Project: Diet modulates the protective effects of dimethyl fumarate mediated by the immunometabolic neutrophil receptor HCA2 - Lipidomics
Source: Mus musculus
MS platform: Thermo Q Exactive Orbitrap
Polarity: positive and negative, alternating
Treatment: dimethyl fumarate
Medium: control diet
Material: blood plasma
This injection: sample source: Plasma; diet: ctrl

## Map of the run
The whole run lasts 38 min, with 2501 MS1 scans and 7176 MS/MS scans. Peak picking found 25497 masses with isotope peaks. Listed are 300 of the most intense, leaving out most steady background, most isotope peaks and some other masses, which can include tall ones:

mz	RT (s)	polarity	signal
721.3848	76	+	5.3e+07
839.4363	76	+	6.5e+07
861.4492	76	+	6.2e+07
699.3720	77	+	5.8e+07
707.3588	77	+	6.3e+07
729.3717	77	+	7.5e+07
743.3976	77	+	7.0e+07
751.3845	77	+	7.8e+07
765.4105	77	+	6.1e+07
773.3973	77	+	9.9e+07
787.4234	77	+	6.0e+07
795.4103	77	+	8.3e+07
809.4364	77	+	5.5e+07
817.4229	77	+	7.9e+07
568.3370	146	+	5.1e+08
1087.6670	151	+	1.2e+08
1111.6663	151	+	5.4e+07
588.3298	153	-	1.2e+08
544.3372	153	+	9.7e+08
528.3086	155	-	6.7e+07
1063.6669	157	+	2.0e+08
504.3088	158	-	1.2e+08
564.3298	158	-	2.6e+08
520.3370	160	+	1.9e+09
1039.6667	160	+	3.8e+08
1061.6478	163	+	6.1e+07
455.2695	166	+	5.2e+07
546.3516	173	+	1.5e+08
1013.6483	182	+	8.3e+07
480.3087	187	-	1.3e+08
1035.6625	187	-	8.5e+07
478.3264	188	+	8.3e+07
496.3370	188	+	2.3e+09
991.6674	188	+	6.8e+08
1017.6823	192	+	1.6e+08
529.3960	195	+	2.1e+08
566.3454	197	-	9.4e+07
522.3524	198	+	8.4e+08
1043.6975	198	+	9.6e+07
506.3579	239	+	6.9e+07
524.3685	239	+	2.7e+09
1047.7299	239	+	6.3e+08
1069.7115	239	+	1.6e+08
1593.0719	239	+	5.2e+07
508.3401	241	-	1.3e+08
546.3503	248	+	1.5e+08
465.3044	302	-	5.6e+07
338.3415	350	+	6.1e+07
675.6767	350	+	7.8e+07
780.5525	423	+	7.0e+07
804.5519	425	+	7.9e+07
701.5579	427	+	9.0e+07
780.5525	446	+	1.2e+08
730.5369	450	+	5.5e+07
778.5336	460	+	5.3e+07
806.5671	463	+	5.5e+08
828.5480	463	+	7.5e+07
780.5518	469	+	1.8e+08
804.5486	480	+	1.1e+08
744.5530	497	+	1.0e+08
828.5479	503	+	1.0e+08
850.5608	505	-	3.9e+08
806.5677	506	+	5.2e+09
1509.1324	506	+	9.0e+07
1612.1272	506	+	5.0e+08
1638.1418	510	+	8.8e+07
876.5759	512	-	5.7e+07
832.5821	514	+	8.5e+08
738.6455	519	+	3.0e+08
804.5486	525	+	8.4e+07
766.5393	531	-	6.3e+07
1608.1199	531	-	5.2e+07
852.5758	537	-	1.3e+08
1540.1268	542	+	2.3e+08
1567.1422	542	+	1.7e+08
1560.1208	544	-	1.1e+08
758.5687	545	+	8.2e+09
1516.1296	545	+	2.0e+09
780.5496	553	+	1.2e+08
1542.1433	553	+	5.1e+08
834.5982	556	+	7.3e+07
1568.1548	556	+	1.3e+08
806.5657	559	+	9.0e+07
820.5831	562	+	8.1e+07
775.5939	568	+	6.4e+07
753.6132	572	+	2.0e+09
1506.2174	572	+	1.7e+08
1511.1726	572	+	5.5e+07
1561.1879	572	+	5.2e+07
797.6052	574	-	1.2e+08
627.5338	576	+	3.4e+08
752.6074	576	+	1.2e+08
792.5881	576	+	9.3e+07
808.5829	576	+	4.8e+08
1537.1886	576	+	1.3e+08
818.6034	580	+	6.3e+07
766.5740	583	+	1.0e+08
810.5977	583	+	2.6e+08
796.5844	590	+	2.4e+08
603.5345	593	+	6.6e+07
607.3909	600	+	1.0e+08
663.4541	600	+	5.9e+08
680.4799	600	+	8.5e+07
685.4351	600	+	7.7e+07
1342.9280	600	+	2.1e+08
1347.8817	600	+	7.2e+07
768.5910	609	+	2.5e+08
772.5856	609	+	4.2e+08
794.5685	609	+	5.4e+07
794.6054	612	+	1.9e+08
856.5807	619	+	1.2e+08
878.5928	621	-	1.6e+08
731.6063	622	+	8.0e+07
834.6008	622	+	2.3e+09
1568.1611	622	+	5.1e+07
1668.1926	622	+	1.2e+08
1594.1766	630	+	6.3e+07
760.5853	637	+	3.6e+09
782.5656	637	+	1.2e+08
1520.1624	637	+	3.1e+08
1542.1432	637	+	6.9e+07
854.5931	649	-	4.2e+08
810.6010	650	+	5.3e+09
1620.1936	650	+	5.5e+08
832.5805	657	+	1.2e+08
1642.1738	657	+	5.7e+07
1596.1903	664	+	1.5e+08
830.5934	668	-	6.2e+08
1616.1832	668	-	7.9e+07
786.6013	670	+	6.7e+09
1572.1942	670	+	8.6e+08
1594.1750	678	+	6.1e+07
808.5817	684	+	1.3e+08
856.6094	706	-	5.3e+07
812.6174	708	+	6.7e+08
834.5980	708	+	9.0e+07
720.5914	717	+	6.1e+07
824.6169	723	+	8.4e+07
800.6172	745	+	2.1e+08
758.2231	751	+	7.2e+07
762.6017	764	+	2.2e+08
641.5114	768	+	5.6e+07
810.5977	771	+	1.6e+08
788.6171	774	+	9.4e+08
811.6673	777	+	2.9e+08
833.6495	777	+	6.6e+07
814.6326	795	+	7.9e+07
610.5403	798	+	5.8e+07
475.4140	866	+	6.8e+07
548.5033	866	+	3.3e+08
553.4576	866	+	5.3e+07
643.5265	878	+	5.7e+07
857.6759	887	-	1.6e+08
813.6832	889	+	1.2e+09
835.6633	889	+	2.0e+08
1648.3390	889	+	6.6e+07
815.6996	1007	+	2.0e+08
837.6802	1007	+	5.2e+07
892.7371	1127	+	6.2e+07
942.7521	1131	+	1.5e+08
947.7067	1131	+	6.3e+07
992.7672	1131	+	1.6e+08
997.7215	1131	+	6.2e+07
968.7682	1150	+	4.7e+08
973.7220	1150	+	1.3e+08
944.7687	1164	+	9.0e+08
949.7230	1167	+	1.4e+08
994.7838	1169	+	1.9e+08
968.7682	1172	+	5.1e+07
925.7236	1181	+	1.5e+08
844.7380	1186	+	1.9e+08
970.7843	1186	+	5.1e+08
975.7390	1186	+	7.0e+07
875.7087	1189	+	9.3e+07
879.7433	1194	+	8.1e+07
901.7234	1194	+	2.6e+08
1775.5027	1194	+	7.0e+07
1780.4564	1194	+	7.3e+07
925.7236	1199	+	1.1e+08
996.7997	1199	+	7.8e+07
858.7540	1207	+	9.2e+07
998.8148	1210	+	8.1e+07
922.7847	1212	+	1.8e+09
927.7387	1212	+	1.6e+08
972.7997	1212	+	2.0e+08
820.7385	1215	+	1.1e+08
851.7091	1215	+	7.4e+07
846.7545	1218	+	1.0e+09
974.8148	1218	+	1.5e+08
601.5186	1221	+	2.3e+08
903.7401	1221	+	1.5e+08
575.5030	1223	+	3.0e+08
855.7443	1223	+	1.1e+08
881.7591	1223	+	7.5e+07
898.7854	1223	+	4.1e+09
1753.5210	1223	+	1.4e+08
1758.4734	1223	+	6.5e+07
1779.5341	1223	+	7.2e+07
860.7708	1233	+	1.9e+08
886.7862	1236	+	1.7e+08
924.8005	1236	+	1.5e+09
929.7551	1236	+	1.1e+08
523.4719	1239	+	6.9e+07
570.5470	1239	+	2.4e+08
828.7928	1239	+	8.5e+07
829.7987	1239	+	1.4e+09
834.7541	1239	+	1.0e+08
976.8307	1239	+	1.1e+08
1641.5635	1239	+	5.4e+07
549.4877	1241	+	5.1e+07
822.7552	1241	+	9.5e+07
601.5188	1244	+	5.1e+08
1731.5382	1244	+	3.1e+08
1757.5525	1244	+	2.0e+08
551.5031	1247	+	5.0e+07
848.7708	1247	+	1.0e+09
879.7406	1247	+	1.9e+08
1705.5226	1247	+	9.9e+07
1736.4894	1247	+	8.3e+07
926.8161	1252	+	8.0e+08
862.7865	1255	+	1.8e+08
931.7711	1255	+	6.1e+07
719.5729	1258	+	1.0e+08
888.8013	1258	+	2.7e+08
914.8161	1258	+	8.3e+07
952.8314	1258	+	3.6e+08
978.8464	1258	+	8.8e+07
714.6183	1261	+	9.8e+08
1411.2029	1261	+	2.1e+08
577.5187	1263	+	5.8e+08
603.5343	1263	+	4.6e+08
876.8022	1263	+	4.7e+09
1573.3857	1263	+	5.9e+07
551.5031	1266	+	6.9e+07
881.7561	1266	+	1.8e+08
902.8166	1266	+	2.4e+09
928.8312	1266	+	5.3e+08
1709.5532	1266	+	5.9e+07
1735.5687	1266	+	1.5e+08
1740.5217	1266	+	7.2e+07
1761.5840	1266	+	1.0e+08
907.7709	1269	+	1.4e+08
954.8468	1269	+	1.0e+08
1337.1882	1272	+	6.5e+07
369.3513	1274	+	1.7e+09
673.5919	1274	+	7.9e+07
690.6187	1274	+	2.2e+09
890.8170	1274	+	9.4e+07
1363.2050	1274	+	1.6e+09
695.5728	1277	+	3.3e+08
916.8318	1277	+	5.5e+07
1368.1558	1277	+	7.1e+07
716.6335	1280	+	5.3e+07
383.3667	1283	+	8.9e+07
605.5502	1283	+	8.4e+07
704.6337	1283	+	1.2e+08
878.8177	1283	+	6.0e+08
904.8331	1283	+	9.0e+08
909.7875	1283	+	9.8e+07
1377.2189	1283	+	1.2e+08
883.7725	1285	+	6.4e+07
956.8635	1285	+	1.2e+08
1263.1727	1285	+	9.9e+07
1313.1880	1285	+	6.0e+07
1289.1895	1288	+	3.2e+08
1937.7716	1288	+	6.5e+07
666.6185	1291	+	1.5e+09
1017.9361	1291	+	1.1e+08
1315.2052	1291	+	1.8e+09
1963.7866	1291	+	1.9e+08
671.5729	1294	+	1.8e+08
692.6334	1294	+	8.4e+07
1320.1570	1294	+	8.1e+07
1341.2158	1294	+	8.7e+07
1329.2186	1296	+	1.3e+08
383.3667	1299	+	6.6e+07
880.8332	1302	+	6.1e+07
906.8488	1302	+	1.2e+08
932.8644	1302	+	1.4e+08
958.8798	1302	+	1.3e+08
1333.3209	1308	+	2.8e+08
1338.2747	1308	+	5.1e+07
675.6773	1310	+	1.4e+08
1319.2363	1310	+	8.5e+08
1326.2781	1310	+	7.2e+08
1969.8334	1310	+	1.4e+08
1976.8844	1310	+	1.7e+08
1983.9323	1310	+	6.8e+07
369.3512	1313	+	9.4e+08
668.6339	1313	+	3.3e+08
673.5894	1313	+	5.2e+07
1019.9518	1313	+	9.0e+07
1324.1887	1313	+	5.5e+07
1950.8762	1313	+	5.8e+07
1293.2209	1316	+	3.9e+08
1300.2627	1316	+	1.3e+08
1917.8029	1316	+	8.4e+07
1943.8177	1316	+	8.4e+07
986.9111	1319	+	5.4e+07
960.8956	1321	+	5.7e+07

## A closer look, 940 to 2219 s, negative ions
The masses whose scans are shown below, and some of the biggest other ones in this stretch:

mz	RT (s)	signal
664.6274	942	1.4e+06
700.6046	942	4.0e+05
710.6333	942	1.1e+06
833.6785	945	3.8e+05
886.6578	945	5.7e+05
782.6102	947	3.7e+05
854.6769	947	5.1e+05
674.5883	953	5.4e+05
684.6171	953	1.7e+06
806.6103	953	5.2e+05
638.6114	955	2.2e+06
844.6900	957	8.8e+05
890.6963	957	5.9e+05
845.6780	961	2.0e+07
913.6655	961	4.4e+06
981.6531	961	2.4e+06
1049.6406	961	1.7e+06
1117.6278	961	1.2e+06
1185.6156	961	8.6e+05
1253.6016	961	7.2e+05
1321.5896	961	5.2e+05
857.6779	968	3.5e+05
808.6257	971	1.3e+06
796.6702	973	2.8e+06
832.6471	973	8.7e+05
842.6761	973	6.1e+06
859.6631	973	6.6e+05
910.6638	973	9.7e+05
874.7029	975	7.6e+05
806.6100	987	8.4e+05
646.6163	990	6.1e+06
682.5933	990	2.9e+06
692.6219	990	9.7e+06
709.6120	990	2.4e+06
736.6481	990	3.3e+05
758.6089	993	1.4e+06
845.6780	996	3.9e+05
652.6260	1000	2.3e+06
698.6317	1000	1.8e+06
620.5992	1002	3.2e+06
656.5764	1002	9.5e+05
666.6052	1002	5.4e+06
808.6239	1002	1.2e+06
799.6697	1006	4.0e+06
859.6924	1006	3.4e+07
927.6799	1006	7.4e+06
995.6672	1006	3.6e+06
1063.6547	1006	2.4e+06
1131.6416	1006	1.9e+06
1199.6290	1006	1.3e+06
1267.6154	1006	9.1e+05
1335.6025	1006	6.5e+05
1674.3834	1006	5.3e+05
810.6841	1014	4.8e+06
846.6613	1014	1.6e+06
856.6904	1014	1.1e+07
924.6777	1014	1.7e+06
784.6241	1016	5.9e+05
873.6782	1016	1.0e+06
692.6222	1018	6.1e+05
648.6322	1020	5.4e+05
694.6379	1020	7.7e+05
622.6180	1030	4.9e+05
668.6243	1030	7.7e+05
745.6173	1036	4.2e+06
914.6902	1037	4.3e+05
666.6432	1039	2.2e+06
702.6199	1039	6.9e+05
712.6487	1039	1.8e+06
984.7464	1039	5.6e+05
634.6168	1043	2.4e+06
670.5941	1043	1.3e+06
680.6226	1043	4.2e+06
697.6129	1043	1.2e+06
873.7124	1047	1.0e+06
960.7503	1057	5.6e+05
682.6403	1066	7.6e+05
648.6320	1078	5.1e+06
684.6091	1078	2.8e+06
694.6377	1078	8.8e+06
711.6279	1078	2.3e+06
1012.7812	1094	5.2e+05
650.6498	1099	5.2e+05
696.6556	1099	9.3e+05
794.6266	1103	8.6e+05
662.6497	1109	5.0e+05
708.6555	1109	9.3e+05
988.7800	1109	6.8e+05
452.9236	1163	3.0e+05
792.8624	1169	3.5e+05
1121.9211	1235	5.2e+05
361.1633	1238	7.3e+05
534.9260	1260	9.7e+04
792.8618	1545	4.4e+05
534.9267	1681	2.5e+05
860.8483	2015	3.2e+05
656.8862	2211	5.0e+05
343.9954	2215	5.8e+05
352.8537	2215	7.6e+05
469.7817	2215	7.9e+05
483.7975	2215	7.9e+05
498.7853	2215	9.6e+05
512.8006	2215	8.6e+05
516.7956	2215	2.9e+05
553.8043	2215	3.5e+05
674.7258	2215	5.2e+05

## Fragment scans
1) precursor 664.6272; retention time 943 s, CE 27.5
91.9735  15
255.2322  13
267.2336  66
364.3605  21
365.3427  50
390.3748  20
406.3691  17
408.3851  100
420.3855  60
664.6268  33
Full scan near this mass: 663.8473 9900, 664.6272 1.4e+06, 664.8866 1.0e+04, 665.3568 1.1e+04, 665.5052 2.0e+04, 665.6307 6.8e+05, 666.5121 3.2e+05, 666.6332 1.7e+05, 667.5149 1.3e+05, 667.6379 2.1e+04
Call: Tentatively the lipid Cer 42:1;O3 (C42H83NO4, [M-H]-). Confidence 0.59.
Fragment ions: 664.6268 = C42H82NO4- (precursor) | 420.3855 = C27H50NO2- | 408.3851 = C26H50NO2- | 406.3691 = C26H48NO2- | 390.3748 = C26H48NO- | 365.3427 = C24H45O2- | 364.3605 = C24H46NO- | 267.2336 = C17H31O2- | 255.2322 = C16H31O2-

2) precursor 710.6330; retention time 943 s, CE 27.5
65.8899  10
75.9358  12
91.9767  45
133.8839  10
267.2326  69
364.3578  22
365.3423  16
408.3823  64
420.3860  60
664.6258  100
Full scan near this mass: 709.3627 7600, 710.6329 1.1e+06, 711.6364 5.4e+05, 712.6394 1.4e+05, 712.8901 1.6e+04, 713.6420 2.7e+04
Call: Elutes with scan 1, and the two masses fit one molecule, C42H83NO4, as [M-H]- there and [M+HCOO]- here. That would make the ion C43H84NO6-.
Fragment ions: 664.6258 = C42H82NO4- (loss of CH2O2) | 420.3860 = C27H50NO2- | 365.3423 = C24H45O2- | 364.3578 = C24H46NO- | 267.2326 = C17H31O2-

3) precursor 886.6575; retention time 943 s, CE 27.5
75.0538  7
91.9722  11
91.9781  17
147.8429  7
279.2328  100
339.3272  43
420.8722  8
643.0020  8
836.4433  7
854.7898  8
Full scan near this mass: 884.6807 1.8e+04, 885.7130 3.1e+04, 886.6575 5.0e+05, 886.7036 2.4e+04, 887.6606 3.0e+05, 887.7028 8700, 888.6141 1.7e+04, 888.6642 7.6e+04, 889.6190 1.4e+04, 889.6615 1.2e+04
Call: C49H93NO10P-; most likely C48H92NO8P as [M+HCOO]-. No structure assigned. Confidence 0.87. Class: Glycerophospholipids. This scan alone may not settle the call.
Fragment ions: 339.3272 = C22H43O2- | 279.2328 = C18H31O2-

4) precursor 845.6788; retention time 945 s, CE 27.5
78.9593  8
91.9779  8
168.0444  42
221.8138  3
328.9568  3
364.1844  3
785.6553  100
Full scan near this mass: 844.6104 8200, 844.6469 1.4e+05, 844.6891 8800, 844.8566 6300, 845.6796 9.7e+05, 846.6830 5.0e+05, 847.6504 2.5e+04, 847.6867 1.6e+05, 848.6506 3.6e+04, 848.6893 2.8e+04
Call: SM 41:1;O2, C46H93N2O6P, [M+HCOO]-; sphingomyelin by its class-specific fragments. Only the total of carbons and double bonds is known.
Fragment ions: 785.6553 = C45H90N2O6P- (loss of C2H4O2) | 168.0444 = C4H11NO4P- | 78.9593 = O3P-

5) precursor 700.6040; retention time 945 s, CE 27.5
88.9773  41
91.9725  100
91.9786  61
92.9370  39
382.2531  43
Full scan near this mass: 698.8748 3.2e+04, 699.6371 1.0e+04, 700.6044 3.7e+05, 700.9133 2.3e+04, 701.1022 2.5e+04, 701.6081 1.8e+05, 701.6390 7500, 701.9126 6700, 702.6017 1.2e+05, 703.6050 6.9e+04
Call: Elutes with scan 1, and together they fit one molecule, C42H83NO4, as [M-H]- there and [M+Cl]- here. The ion is then C42H83ClNO4-.

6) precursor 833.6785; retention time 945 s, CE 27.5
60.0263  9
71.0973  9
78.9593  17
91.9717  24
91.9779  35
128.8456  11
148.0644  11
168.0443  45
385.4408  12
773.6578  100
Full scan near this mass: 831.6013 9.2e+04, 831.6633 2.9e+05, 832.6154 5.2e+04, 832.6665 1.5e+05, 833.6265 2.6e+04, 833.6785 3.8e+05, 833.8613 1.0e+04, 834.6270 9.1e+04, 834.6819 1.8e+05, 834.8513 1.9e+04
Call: Lipid: SM 40:0;O2 (C45H93N2O6P, [M+HCOO]-). Sum composition; the individual chains are not resolved.
Fragment ions: 773.6578 = C44H90N2O6P- (loss of C2H4O2) | 168.0443 = C4H11NO4P- | 78.9593 = O3P-

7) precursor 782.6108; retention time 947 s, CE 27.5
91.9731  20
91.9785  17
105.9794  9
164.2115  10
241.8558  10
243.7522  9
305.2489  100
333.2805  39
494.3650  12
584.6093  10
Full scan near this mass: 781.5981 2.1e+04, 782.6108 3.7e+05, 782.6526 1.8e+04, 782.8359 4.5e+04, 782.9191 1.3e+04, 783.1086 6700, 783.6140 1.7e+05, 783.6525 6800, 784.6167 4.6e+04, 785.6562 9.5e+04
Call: C45H85NO7P-; most likely C45H86NO7P as [M-H]-. No structure assigned. Confidence 0.95. Class: Glycerophospholipids.
Fragment ions: 494.3650 = C25H53NO6P- | 333.2805 = C22H37O2- | 305.2489 = C20H33O2-

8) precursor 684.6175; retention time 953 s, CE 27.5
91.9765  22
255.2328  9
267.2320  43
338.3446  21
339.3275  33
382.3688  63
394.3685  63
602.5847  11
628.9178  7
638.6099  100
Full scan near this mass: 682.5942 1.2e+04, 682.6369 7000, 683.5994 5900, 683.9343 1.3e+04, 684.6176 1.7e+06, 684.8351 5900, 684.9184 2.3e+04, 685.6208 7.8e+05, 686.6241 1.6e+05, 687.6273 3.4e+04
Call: Composition C41H82NO6-; not identified further. Confidence 1.00. Class: Sphingolipids.
Fragment ions: 638.6099 = C40H80NO4- (loss of CH2O2) | 394.3685 = C25H48NO2- | 382.3688 = C24H48NO2- | 339.3275 = C22H43O2- | 338.3446 = C22H44NO- | 267.2320 = C17H31O2- | 255.2328 = C16H31O2-

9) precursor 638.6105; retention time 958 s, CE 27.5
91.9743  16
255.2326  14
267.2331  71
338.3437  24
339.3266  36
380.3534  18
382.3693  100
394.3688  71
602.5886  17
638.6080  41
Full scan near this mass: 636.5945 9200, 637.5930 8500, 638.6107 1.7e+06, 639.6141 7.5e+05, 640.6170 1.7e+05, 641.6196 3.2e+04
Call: Comes out with scan 8, and the two masses fit one molecule, C40H81NO4, as [M+HCOO]- there and [M-H]- here. Likely the lipid Cer 40:0;O3 (C40H81NO4, [M-H]-). Another ion of the same compound would help confirm this. Confidence 0.73.
Fragment ions: 638.6080 = C40H80NO4- (precursor) | 602.5886 = C40H76NO2- (loss of 2 H2O) | 394.3688 = C25H48NO2- | 382.3693 = C24H48NO2- | 380.3534 = C24H46NO2- | 339.3266 = C22H43O2- | 338.3437 = C22H44NO- | 267.2331 = C17H31O2- | 255.2326 = C16H31O2-

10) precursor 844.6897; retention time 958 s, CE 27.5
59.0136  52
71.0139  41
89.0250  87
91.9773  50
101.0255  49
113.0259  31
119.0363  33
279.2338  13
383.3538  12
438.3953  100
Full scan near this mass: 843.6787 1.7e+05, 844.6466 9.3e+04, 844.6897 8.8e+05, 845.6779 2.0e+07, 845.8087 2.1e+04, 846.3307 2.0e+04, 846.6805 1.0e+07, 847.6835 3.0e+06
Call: C48H94NO10-; most likely C48H95NO10 as [M-H]-. No structure assigned. Confidence 0.82.
Fragment ions: 438.3953 = C27H52NO3- | 383.3538 = C24H47O3- | 279.2338 = C18H31O2- | 119.0363 = C4H7O4- | 113.0259 = C5H5O3- | 101.0255 = C4H5O3- | 89.0250 = C3H5O3- | 71.0139 = C3H3O2- | 59.0136 = C2H3O2-

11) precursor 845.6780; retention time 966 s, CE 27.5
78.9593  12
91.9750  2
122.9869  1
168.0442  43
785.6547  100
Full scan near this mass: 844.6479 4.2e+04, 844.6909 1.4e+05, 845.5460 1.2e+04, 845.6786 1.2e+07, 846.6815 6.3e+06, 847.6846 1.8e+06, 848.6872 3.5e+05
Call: SM 41:1;O2, C46H93N2O6P, [M+HCOO]-; sphingomyelin by its class-specific fragments.
Fragment ions: 785.6547 = C45H90N2O6P- (loss of C2H4O2) | 168.0442 = C4H11NO4P- | 78.9593 = O3P-

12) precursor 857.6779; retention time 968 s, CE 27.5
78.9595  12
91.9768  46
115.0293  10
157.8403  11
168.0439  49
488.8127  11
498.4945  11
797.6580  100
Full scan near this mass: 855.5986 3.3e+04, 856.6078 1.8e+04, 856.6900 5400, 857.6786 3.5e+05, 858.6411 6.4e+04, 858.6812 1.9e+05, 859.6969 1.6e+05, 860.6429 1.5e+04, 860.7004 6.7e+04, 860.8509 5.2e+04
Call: [M+HCOO]- of SM 42:2;O2, C47H93N2O6P (rule-based lipid annotation).
Fragment ions: 797.6580 = C46H90N2O6P- (loss of C2H4O2) | 168.0439 = C4H11NO4P- | 78.9595 = O3P-

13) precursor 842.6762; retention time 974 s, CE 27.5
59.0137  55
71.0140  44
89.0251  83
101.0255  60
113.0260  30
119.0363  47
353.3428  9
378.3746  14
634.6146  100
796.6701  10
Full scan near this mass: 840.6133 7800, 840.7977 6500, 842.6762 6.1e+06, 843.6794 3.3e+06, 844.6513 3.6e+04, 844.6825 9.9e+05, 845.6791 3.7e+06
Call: Composition C48H92NO10-; not identified further. Confidence 1.00.
Fragment ions: 796.6701 = C47H90NO8- (loss of CH2O2) | 634.6146 = C41H80NO3- | 378.3746 = C25H48NO- | 353.3428 = C23H45O2- | 119.0363 = C4H7O4- | 113.0260 = C5H5O3- | 101.0255 = C4H5O3- | 89.0251 = C3H5O3- | 71.0140 = C3H3O2- | 59.0137 = C2H3O2-

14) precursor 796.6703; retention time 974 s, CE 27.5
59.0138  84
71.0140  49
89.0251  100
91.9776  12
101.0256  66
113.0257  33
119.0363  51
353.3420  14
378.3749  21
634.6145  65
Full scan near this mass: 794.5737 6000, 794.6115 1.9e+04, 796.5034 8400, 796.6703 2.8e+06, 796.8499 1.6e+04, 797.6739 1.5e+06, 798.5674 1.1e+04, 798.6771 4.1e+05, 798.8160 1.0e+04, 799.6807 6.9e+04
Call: Comes out with scan 13, and the two masses fit one molecule, C47H91NO8, as [M+HCOO]- there and [M-H]- here. [M-H]- of HexCer 41:1;O2, C47H91NO8. Confidence 0.96.
Fragment ions: 634.6145 = C41H80NO3- | 378.3749 = C25H48NO- | 353.3420 = C23H45O2- | 119.0363 = C4H7O4- | 113.0257 = C5H5O3- | 101.0256 = C4H5O3- | 89.0251 = C3H5O3- | 71.0140 = C3H3O2- | 59.0138 = C2H3O2-

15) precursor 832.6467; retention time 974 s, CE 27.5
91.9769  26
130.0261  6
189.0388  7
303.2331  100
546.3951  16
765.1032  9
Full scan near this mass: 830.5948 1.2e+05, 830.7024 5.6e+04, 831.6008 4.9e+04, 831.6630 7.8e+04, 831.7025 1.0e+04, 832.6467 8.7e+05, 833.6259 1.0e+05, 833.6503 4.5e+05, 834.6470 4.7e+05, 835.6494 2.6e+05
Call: Elutes with scan 14, and together they fit one molecule, C47H91NO8, as [M-H]- there and [M+Cl]- here. [M+Cl]- of HexCer 41:1;O2, C47H91NO8. Another ion of the same compound would help confirm this. Confidence 0.90.
Fragment ions: 546.3951 = C30H57ClNO5- | 303.2331 = C20H31O2-

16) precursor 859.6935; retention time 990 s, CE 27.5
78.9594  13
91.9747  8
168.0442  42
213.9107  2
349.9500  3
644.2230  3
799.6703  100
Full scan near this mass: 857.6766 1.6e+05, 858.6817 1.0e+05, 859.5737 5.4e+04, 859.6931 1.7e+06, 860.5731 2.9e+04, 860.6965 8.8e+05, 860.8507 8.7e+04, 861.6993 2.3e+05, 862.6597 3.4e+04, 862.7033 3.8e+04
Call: [M+HCOO]- of SM 42:1;O2, C47H95N2O6P (rule-based lipid annotation). Only the total of carbons and double bonds is known.
Fragment ions: 799.6703 = C46H92N2O6P- (loss of C2H4O2) | 168.0442 = C4H11NO4P- | 78.9594 = O3P-

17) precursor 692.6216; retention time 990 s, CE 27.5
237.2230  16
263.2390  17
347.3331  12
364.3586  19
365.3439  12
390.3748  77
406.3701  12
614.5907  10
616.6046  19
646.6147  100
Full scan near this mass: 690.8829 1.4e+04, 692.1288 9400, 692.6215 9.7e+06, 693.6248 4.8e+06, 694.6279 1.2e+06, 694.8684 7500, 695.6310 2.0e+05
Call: Composition C43H82NO5-; not identified further. Confidence 1.00. Class: Sphingolipids.
Fragment ions: 646.6147 = C42H80NO3- (loss of CH2O2) | 616.6046 = C41H78NO2- (loss of C2H4O3) | 614.5907 = C41H76NO2- (loss of C2H6O3) | 406.3701 = C26H48NO2- | 390.3748 = C26H48NO- | 365.3439 = C24H45O2- | 364.3586 = C24H46NO- | 347.3331 = C24H43O- | 263.2390 = C18H31O- | 237.2230 = C16H29O-

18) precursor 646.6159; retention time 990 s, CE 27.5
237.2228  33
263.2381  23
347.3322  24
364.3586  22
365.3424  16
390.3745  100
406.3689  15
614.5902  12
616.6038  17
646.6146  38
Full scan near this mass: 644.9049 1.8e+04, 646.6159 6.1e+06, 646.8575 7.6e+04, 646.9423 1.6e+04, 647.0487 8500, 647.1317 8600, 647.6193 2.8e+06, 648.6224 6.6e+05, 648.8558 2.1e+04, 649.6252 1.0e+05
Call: Appears at about the same time as scan 17, and the two masses fit one molecule, C42H81NO3, as [M+HCOO]- there and [M-H]- here. So this ion is probably C42H80NO3-.
Fragment ions: 646.6146 = C42H80NO3- (precursor) | 616.6038 = C41H78NO2- (loss of CH2O) | 614.5902 = C41H76NO2- (loss of CH4O) | 406.3689 = C26H48NO2- | 390.3745 = C26H48NO- | 365.3424 = C24H45O2- | 364.3586 = C24H46NO- | 347.3322 = C24H43O- | 263.2381 = C18H31O- | 237.2228 = C16H29O-

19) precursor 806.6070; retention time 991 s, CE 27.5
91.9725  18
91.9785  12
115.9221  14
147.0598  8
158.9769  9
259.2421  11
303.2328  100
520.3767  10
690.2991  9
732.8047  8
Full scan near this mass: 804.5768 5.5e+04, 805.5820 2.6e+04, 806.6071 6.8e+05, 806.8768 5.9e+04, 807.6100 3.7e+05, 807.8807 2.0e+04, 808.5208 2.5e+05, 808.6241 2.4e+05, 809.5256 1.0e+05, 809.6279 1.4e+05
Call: Composition C45H83F3NO7-; not identified further. Another ion of the same compound would help confirm this. Confidence 0.91.
Fragment ions: 259.2421 = C19H31-

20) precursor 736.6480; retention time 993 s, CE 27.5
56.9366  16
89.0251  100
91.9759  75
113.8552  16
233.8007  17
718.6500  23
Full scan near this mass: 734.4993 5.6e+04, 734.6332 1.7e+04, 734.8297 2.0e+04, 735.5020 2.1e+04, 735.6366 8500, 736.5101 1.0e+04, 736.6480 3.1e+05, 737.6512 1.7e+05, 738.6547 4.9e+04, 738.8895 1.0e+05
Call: By mass alone: 89.0251 C3H5O3-. Possible markers: 89.0251 (lactate). Tentative formulas, best first: C45H86NO6- 0.46.

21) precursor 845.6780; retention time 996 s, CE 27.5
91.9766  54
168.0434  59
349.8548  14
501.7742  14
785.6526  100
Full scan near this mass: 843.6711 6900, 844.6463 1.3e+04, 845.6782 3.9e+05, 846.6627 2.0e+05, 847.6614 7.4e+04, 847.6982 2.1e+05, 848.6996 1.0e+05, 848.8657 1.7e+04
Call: Level 3: SM 41:1;O2 | C46H93N2O6P | [M+HCOO]-. Only the total of carbons and double bonds is known.
Fragment ions: 785.6526 = C45H90N2O6P- (loss of C2H4O2) | 168.0434 = C4H11NO4P-

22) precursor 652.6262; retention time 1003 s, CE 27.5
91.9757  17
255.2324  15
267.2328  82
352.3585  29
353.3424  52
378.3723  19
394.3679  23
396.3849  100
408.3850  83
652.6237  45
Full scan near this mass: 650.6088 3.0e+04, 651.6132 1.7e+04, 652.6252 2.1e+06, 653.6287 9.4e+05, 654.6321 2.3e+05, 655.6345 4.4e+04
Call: Composition C41H82NO4-; not identified further. Confidence 0.98. Class: Sphingolipids.
Fragment ions: 652.6237 = C41H82NO4- (precursor) | 408.3850 = C26H50NO2- | 396.3849 = C25H50NO2- | 394.3679 = C25H48NO2- | 378.3723 = C25H48NO- | 353.3424 = C23H45O2- | 352.3585 = C23H46NO- | 267.2328 = C17H31O2- | 255.2324 = C16H31O2-

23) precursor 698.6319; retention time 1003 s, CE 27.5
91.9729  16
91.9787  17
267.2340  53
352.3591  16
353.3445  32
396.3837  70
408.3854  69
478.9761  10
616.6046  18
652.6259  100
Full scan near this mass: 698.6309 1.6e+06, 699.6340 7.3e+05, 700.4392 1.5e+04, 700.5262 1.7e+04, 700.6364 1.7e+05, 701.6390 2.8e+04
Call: Composition C42H84NO6-; not identified further. Confidence 1.00. Class: Sphingolipids.
Fragment ions: 652.6259 = C41H82NO4- (loss of CH2O2) | 616.6046 = C41H78NO2- | 408.3854 = C26H50NO2- | 396.3837 = C25H50NO2- | 353.3445 = C23H45O2- | 352.3591 = C23H46NO- | 267.2340 = C17H31O2-

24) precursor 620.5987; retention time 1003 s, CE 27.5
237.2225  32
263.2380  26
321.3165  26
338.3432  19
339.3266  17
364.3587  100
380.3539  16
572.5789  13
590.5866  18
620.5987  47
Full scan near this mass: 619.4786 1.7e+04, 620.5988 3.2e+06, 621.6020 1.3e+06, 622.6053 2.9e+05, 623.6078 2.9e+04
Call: C40H79NO3, [M-H]-: Cer 40:1;O2 or an isomer (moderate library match). Only the total of carbons and double bonds is known.
Fragment ions: 620.5987 = C40H78NO3- (precursor) | 590.5866 = C39H76NO2- (loss of CH2O) | 572.5789 = C39H74NO- (loss of CH4O2) | 380.3539 = C24H46NO2- | 364.3587 = C24H46NO- | 339.3266 = C22H43O2- | 338.3432 = C22H44NO- | 321.3165 = C22H41O- | 263.2380 = C18H31O- | 237.2225 = C16H29O-

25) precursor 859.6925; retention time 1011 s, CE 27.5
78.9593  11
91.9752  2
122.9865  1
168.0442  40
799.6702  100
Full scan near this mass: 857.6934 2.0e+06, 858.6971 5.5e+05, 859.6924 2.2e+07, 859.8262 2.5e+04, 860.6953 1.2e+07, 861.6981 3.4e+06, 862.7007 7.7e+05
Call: sphingomyelin; SM 42:1;O2; C47H95N2O6P; [M+HCOO]-. Only the total of carbons and double bonds is known.
Fragment ions: 799.6702 = C46H92N2O6P- (loss of C2H4O2) | 168.0442 = C4H11NO4P- | 78.9593 = O3P-

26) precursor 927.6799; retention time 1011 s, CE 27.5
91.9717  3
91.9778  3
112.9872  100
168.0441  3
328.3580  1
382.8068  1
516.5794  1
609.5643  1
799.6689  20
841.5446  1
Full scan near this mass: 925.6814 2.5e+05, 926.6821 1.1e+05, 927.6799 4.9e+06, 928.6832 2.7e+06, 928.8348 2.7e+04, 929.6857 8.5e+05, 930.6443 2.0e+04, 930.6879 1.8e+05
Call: This mass peaks at the same time as that of scan 16, and the two masses fit one molecule, C47H95N2O6P, as [M+HCOO]- there and [M+HCOO+HCOONa]- here. So this ion is probably C49H97N2NaO10P-.

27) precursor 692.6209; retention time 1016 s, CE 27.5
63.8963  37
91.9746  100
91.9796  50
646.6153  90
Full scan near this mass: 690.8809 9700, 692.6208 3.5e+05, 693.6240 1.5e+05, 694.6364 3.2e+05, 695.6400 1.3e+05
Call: Composition C43H82NO5-; not identified further. Confidence 0.92.
Fragment ions: 646.6153 = C42H80NO3- (loss of CH2O2)

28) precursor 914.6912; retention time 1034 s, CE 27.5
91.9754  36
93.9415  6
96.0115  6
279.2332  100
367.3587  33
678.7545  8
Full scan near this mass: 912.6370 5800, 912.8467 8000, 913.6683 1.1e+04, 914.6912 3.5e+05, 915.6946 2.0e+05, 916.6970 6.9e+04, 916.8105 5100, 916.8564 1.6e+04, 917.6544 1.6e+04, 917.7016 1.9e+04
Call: C51H97NO10P-; most likely C50H96NO8P as [M+HCOO]-. No structure assigned. Confidence 0.99. Class: Glycerophospholipids.
Fragment ions: 367.3587 = C24H47O2- | 279.2332 = C18H31O2-

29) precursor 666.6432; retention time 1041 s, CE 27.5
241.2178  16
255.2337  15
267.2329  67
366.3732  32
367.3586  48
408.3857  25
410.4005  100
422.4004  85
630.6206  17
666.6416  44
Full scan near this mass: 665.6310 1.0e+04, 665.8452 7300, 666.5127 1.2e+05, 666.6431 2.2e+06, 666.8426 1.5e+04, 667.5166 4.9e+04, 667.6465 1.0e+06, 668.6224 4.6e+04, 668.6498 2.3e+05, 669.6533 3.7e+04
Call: C42H84NO4-; most likely C42H85NO4 as [M-H]-. No structure assigned. Confidence 0.98. Class: Sphingolipids.
Fragment ions: 666.6416 = C42H84NO4- (precursor) | 630.6206 = C42H80NO2- (loss of 2 H2O) | 422.4004 = C27H52NO2- | 410.4005 = C26H52NO2- | 408.3857 = C26H50NO2- | 367.3586 = C24H47O2- | 366.3732 = C24H48NO- | 267.2329 = C17H31O2- | 255.2337 = C16H31O2- | 241.2178 = C15H29O2-

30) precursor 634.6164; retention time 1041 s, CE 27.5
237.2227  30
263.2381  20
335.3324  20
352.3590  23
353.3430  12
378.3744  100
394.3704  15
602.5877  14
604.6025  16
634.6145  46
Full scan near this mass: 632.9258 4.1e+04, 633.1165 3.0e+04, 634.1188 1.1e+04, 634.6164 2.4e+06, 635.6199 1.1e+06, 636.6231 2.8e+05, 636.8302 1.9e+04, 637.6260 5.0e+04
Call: Composition C41H80NO3-; not identified further. Confidence 1.00. Class: Sphingolipids.
Fragment ions: 634.6145 = C41H80NO3- (precursor) | 604.6025 = C40H78NO2- (loss of CH2O) | 602.5877 = C40H76NO2- (loss of CH4O) | 394.3704 = C25H48NO2- | 378.3744 = C25H48NO- | 353.3430 = C23H45O2- | 352.3590 = C23H46NO- | 335.3324 = C23H43O- | 263.2381 = C18H31O- | 237.2227 = C16H29O-

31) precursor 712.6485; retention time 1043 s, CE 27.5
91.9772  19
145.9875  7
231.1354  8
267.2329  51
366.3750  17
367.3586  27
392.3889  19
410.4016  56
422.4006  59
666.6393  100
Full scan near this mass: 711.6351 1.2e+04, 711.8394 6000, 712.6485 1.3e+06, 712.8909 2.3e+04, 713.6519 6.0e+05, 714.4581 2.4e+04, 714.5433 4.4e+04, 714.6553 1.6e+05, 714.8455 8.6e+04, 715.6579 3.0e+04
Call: Comes out with scan 29, and together they fit one molecule, C42H85NO4, as [M-H]- there and [M+HCOO]- here. So this ion is probably C43H86NO6-.
Fragment ions: 666.6393 = C42H84NO4- (loss of CH2O2) | 422.4006 = C27H52NO2- | 410.4016 = C26H52NO2- | 392.3889 = C26H50NO- | 367.3586 = C24H47O2- | 366.3750 = C24H48NO- | 267.2329 = C17H31O2-

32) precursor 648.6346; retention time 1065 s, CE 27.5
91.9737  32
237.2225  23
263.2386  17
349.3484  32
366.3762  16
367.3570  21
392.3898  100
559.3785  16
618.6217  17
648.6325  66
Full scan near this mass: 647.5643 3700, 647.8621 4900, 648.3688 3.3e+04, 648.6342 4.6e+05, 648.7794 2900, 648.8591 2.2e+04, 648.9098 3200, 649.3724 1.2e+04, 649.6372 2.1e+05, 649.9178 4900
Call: Tentatively the lipid Cer 42:1;O2 (C42H83NO3, [M-H]-). Confidence 0.56.
Fragment ions: 648.6325 = C42H82NO3- (precursor) | 618.6217 = C41H80NO2- (loss of CH2O) | 392.3898 = C26H50NO- | 367.3570 = C24H47O2- | 366.3762 = C24H48NO- | 349.3484 = C24H45O- | 263.2386 = C18H31O- | 237.2225 = C16H29O-

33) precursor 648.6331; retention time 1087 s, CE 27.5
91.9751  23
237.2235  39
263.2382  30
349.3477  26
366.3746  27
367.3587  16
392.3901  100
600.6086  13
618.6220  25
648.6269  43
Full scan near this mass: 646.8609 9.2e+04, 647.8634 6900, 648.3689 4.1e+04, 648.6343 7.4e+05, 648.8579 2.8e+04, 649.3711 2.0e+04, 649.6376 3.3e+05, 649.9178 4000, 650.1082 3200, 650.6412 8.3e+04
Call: [M-H]- of C42H83NO3. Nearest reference: Cer 42:1;O2; the fit is partial.
Fragment ions: 648.6269 = C42H82NO3- (precursor) | 392.3901 = C26H50NO- | 367.3587 = C24H47O2- | 366.3746 = C24H48NO- | 349.3477 = C24H45O- | 263.2382 = C18H31O- | 237.2235 = C16H29O-

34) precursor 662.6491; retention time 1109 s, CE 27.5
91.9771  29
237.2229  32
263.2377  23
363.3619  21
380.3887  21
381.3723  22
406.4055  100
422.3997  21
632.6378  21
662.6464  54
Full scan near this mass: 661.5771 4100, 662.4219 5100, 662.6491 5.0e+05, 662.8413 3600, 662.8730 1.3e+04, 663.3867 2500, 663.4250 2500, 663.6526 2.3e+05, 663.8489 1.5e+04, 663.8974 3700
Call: C43H84NO3-; most likely C43H85NO3 as [M-H]-. No structure assigned. Confidence 0.96. Class: Sphingolipids.
Fragment ions: 662.6464 = C43H84NO3- (precursor) | 632.6378 = C42H82NO2- (loss of CH2O) | 422.3997 = C27H52NO2- | 406.4055 = C27H52NO- | 381.3723 = C25H49O2- | 380.3887 = C25H50NO- | 363.3619 = C25H47O- | 263.2377 = C18H31O- | 237.2229 = C16H29O-

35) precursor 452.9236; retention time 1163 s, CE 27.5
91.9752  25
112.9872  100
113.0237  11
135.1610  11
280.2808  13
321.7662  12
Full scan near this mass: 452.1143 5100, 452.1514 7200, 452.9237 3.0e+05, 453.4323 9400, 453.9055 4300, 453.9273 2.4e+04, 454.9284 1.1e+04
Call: Reads as inorganic or metal-containing ion. Confidence 0.65.

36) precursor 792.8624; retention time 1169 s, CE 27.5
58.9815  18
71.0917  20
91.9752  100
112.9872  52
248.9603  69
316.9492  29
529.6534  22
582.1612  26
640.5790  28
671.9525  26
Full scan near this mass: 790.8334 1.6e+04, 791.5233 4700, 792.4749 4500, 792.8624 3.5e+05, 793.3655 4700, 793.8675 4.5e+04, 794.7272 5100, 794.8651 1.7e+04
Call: Likely salt cluster ion: C12H12O24Na11-. Confidence 0.64.

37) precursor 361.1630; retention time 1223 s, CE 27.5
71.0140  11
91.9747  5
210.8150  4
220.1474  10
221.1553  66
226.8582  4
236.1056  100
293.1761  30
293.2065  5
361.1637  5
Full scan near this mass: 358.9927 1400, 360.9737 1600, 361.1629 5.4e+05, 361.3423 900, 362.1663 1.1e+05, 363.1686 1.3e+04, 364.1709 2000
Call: By mass alone: 71.0140 C3H3O2-. Tentative formulas, best first: C20H25O6- 0.46.

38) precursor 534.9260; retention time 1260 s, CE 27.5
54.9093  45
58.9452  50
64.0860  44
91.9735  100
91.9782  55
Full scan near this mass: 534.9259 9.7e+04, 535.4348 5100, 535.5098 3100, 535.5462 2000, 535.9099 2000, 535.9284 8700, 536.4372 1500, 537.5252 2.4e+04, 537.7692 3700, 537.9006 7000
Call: Reads as inorganic or metal-containing ion. Confidence 0.65.

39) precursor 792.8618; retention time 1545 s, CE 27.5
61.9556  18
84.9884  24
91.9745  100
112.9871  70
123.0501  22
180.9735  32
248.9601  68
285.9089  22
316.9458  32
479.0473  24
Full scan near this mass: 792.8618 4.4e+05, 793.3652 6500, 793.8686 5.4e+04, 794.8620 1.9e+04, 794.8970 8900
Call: Likely salt cluster ion: C12H12O24Na11-. Confidence 0.64.

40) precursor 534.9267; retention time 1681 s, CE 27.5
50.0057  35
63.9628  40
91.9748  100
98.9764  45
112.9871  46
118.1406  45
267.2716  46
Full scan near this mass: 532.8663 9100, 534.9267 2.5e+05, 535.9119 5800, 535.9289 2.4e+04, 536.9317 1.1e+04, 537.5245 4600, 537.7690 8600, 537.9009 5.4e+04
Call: Reads as inorganic or metal-containing ion. Confidence 0.65.

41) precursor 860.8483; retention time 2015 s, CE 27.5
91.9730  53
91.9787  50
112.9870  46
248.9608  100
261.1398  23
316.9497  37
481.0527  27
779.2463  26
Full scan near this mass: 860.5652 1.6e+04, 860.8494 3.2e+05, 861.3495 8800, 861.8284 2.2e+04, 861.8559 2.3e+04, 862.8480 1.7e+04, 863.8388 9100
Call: Likely salt cluster ion: C13H13O26Na12-. Confidence 0.59.

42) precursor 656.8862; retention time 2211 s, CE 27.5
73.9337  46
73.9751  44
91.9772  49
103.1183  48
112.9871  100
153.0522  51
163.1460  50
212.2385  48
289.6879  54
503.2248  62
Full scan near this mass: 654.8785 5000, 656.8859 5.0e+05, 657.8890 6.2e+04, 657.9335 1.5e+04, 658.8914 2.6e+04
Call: Reads as inorganic or metal-containing ion. This scan alone may not settle the call. Confidence 0.78.

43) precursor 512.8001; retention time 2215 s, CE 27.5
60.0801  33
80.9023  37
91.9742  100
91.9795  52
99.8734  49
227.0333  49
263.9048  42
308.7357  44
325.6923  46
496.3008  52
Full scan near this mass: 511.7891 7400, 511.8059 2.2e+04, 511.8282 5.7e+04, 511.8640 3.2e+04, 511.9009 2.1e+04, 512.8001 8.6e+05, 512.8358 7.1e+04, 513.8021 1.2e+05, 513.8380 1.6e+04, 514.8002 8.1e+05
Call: Reads as inorganic or metal-containing ion. Confidence 0.65.

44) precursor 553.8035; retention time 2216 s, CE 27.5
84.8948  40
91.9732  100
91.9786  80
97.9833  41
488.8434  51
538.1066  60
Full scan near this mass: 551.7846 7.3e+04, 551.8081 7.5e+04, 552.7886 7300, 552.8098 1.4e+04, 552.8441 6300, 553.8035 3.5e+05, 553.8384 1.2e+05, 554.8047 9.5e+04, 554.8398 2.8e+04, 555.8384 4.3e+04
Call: Reads as inorganic or metal-containing ion. Confidence 0.65.

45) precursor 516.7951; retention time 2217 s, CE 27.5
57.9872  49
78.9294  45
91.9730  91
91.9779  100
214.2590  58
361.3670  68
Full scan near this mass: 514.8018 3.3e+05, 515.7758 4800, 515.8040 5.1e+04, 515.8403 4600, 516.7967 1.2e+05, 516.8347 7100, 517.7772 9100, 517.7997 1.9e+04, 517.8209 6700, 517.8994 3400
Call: Reads as inorganic or metal-containing ion. Confidence 0.65.

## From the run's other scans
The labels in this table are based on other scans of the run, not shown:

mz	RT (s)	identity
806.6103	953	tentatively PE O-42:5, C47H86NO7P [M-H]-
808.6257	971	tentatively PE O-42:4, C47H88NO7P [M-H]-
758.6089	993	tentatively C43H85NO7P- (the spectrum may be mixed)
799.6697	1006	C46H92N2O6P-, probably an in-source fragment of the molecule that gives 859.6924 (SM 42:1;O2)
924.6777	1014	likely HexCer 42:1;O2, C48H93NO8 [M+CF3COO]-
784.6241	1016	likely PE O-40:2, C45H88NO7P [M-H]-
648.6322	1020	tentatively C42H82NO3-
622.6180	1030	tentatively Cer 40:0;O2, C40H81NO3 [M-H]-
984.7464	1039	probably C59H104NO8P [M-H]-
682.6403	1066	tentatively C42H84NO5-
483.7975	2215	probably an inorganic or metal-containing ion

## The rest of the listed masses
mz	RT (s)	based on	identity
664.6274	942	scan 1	tentatively Cer 42:1;O3, C42H83NO4 [M-H]-
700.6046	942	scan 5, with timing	probably [M+Cl]- of the molecule that gives 664.6274 (tentatively Cer 42:1;O3)
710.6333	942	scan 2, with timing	probably [M+HCOO]- of the molecule that gives 664.6274 (tentatively Cer 42:1;O3)
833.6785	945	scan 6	SM 40:0;O2, C45H93N2O6P [M+HCOO]-
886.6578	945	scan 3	probably C48H92NO8P [M+HCOO]-
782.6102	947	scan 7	probably C45H86NO7P [M-H]-
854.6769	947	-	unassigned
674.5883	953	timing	probably [M+Cl]- of the molecule that gives 638.6114 (likely Cer 40:0;O3)
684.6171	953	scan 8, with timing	probably [M+HCOO]- of the molecule that gives 638.6114 (likely Cer 40:0;O3)
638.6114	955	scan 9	likely Cer 40:0;O3, C40H81NO4 [M-H]-
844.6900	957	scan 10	probably C48H95NO10 [M-H]-
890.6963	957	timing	probably [M+HCOO]- of the molecule that gives 844.6900 (C48H95NO10)
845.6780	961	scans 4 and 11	SM 41:1;O2, C46H93N2O6P [M+HCOO]-
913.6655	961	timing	probably [M+HCOO+HCOONa]- of the molecule that gives 845.6780 (SM 41:1;O2)
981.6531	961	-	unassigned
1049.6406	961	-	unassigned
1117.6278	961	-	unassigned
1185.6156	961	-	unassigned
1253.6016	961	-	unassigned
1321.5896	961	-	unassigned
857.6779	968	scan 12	SM 42:2;O2, C47H93N2O6P [M+HCOO]-
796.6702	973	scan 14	HexCer 41:1;O2, C47H91NO8 [M-H]-
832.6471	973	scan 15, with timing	probably [M+Cl]- of the molecule that gives 796.6702 (HexCer 41:1;O2)
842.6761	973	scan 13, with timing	probably [M+HCOO]- of the molecule that gives 796.6702 (HexCer 41:1;O2)
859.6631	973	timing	probably [M+NO3]- of the molecule that gives 796.6702 (HexCer 41:1;O2)
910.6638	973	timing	probably [M+CF3COO]- of the molecule that gives 796.6702 (HexCer 41:1;O2)
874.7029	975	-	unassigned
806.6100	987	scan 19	probably C45H83F3NO7-
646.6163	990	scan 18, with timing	probably [M-H]- of the molecule that gives 692.6219 (C42H81NO3)
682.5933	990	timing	probably [M+Cl]- of the molecule that gives 692.6219 (C42H81NO3)
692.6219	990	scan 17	C43H82NO5-, which with 646.6163, 682.5933 and 709.6120 fits [M+HCOO]- of C42H81NO3
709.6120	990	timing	probably [M+NO3]- of the molecule that gives 692.6219 (C42H81NO3)
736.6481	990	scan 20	unassigned
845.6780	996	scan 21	SM 41:1;O2, C46H93N2O6P [M+HCOO]-
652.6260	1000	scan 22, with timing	C41H82NO4-, probably an in-source fragment of the molecule that gives 698.6317 (C42H84NO6-)
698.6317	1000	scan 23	C42H84NO6-
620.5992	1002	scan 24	tentatively Cer 40:1;O2 or an isomer, C40H79NO3 [M-H]-
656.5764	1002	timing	probably [M+Cl]- of the molecule that gives 620.5992 (tentatively Cer 40:1;O2 or an isomer)
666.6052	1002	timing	probably [M+HCOO]- of the molecule that gives 620.5992 (tentatively Cer 40:1;O2 or an isomer)
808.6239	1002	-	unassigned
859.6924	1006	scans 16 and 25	SM 42:1;O2, C47H95N2O6P [M+HCOO]-
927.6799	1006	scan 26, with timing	probably [M+HCOO+HCOONa]- of the molecule that gives 859.6924 (SM 42:1;O2)
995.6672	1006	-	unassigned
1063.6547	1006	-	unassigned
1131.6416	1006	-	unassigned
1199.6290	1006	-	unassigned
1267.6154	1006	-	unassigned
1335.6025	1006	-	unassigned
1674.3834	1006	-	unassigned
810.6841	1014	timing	probably [M-H]- of the molecule that gives 924.6777 (likely HexCer 42:1;O2)
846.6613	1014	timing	probably [M+Cl]- of the molecule that gives 924.6777 (likely HexCer 42:1;O2)
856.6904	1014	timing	probably [M+HCOO]- of the molecule that gives 924.6777 (likely HexCer 42:1;O2)
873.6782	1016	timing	probably [M+NO3]- of the molecule that gives 924.6777 (likely HexCer 42:1;O2)
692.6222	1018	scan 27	C43H82NO5-
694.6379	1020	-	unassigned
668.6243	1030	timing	probably [M+HCOO]- of the molecule that gives 622.6180 (tentatively Cer 40:0;O2)
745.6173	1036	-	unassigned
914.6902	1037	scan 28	probably C50H96NO8P [M+HCOO]-
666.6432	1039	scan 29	probably C42H85NO4 [M-H]-
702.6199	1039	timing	probably [M+Cl]- of the molecule that gives 666.6432 (C42H85NO4)
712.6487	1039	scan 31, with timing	probably [M+HCOO]- of the molecule that gives 666.6432 (C42H85NO4)
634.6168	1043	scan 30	C41H80NO3-, which with 680.6226, 670.5941 and 697.6129 fits [M-H]- of C41H81NO3
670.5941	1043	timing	probably [M+Cl]- of the molecule that gives 634.6168 (C41H81NO3)
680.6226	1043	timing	probably [M+HCOO]- of the molecule that gives 634.6168 (C41H81NO3)
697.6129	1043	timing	probably [M+NO3]- of the molecule that gives 634.6168 (C41H81NO3)
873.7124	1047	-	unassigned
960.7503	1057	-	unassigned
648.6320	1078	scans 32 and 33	tentatively Cer 42:1;O2, C42H83NO3 [M-H]-
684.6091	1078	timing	probably [M+Cl]- of the molecule that gives 648.6320 (tentatively Cer 42:1;O2)
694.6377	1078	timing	probably [M+HCOO]- of the molecule that gives 648.6320 (tentatively Cer 42:1;O2)
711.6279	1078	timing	probably [M+NO3]- of the molecule that gives 648.6320 (tentatively Cer 42:1;O2)
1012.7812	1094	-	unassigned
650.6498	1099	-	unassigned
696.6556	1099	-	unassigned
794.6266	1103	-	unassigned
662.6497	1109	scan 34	probably C43H85NO3 [M-H]-
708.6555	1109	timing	probably [M+HCOO]- of the molecule that gives 662.6497 (C43H85NO3)
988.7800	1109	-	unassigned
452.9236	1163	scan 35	probably an inorganic or metal-containing ion
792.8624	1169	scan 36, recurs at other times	probably a salt cluster ion (perhaps background, or a peak's tail)
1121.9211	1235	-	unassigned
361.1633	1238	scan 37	unassigned
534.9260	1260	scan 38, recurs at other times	probably an inorganic or metal-containing ion (perhaps background, or a peak's tail)
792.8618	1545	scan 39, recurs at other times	probably a salt cluster ion (perhaps background, or a peak's tail)
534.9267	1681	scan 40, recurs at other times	probably an inorganic or metal-containing ion (perhaps background, or a peak's tail)
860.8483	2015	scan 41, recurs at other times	probably a salt cluster ion (perhaps background, or a peak's tail)
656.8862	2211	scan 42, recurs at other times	probably an inorganic or metal-containing ion (perhaps background, or a peak's tail)
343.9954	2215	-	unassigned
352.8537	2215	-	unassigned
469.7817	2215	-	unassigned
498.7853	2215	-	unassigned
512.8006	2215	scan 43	probably an inorganic or metal-containing ion
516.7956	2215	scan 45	probably an inorganic or metal-containing ion
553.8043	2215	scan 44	probably an inorganic or metal-containing ion
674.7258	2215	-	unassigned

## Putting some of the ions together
- At 942 s, 3 masses probably come from one molecule, tentatively Cer 42:1;O3 (C42H83NO4): 664.6274 [M-H]-, 710.6333 [M+HCOO]- and 700.6046 [M+Cl]-.
- At 955 s, 3 masses probably come from one molecule, likely Cer 40:0;O3 (C40H81NO4): 638.6114 [M-H]-, 684.6171 [M+HCOO]- and 674.5883 [M+Cl]-.
- At 957 s, 2 masses probably come from one molecule, C48H95NO10: 844.6900 [M-H]- and 890.6963 [M+HCOO]-.
- At 961 s, 2 masses probably come from one molecule, SM 41:1;O2 (C46H93N2O6P): 845.6780 [M+HCOO]- and 913.6655 [M+HCOO+HCOONa]-.
- At 973 s, 5 masses probably come from one molecule, HexCer 41:1;O2 (C47H91NO8): 796.6702 [M-H]-, 842.6761 [M+HCOO]-, 832.6471 [M+Cl]-, 859.6631 [M+NO3]- and 910.6638 [M+CF3COO]-.
- At 990 s, 4 masses probably come from one molecule, C42H81NO3: 692.6219 [M+HCOO]-, 646.6163 [M-H]-, 682.5933 [M+Cl]- and 709.6120 [M+NO3]-.
- At 1002 s, 3 masses probably come from one molecule, tentatively Cer 40:1;O2 or an isomer (C40H79NO3): 620.5992 [M-H]-, 666.6052 [M+HCOO]- and 656.5764 [M+Cl]-.
- At 1006 s, 3 masses probably come from one molecule, SM 42:1;O2 (C47H95N2O6P): 859.6924 [M+HCOO]-, 927.6799 [M+HCOO+HCOONa]- and 799.6697 fragment.
- At 1014 s, 5 masses probably come from one molecule, likely HexCer 42:1;O2 (C48H93NO8): 924.6777 [M+CF3COO]-, 810.6841 [M-H]-, 856.6904 [M+HCOO]-, 846.6613 [M+Cl]- and 873.6782 [M+NO3]-.
- At 1030 s, 2 masses probably come from one molecule, tentatively Cer 40:0;O2 (C40H81NO3): 622.6180 [M-H]- and 668.6243 [M+HCOO]-.
- At 1039 s, 3 masses probably come from one molecule, C42H85NO4: 666.6432 [M-H]-, 712.6487 [M+HCOO]- and 702.6199 [M+Cl]-.
- At 1043 s, 4 masses probably come from one molecule, C41H81NO3: 634.6168 [M-H]-, 680.6226 [M+HCOO]-, 670.5941 [M+Cl]- and 697.6129 [M+NO3]-.
- At 1078 s, 4 masses probably come from one molecule, tentatively Cer 42:1;O2 (C42H83NO3): 648.6320 [M-H]-, 694.6377 [M+HCOO]-, 684.6091 [M+Cl]- and 711.6279 [M+NO3]-.
- At 1109 s, 2 masses probably come from one molecule, C43H85NO3: 662.6497 [M-H]- and 708.6555 [M+HCOO]-.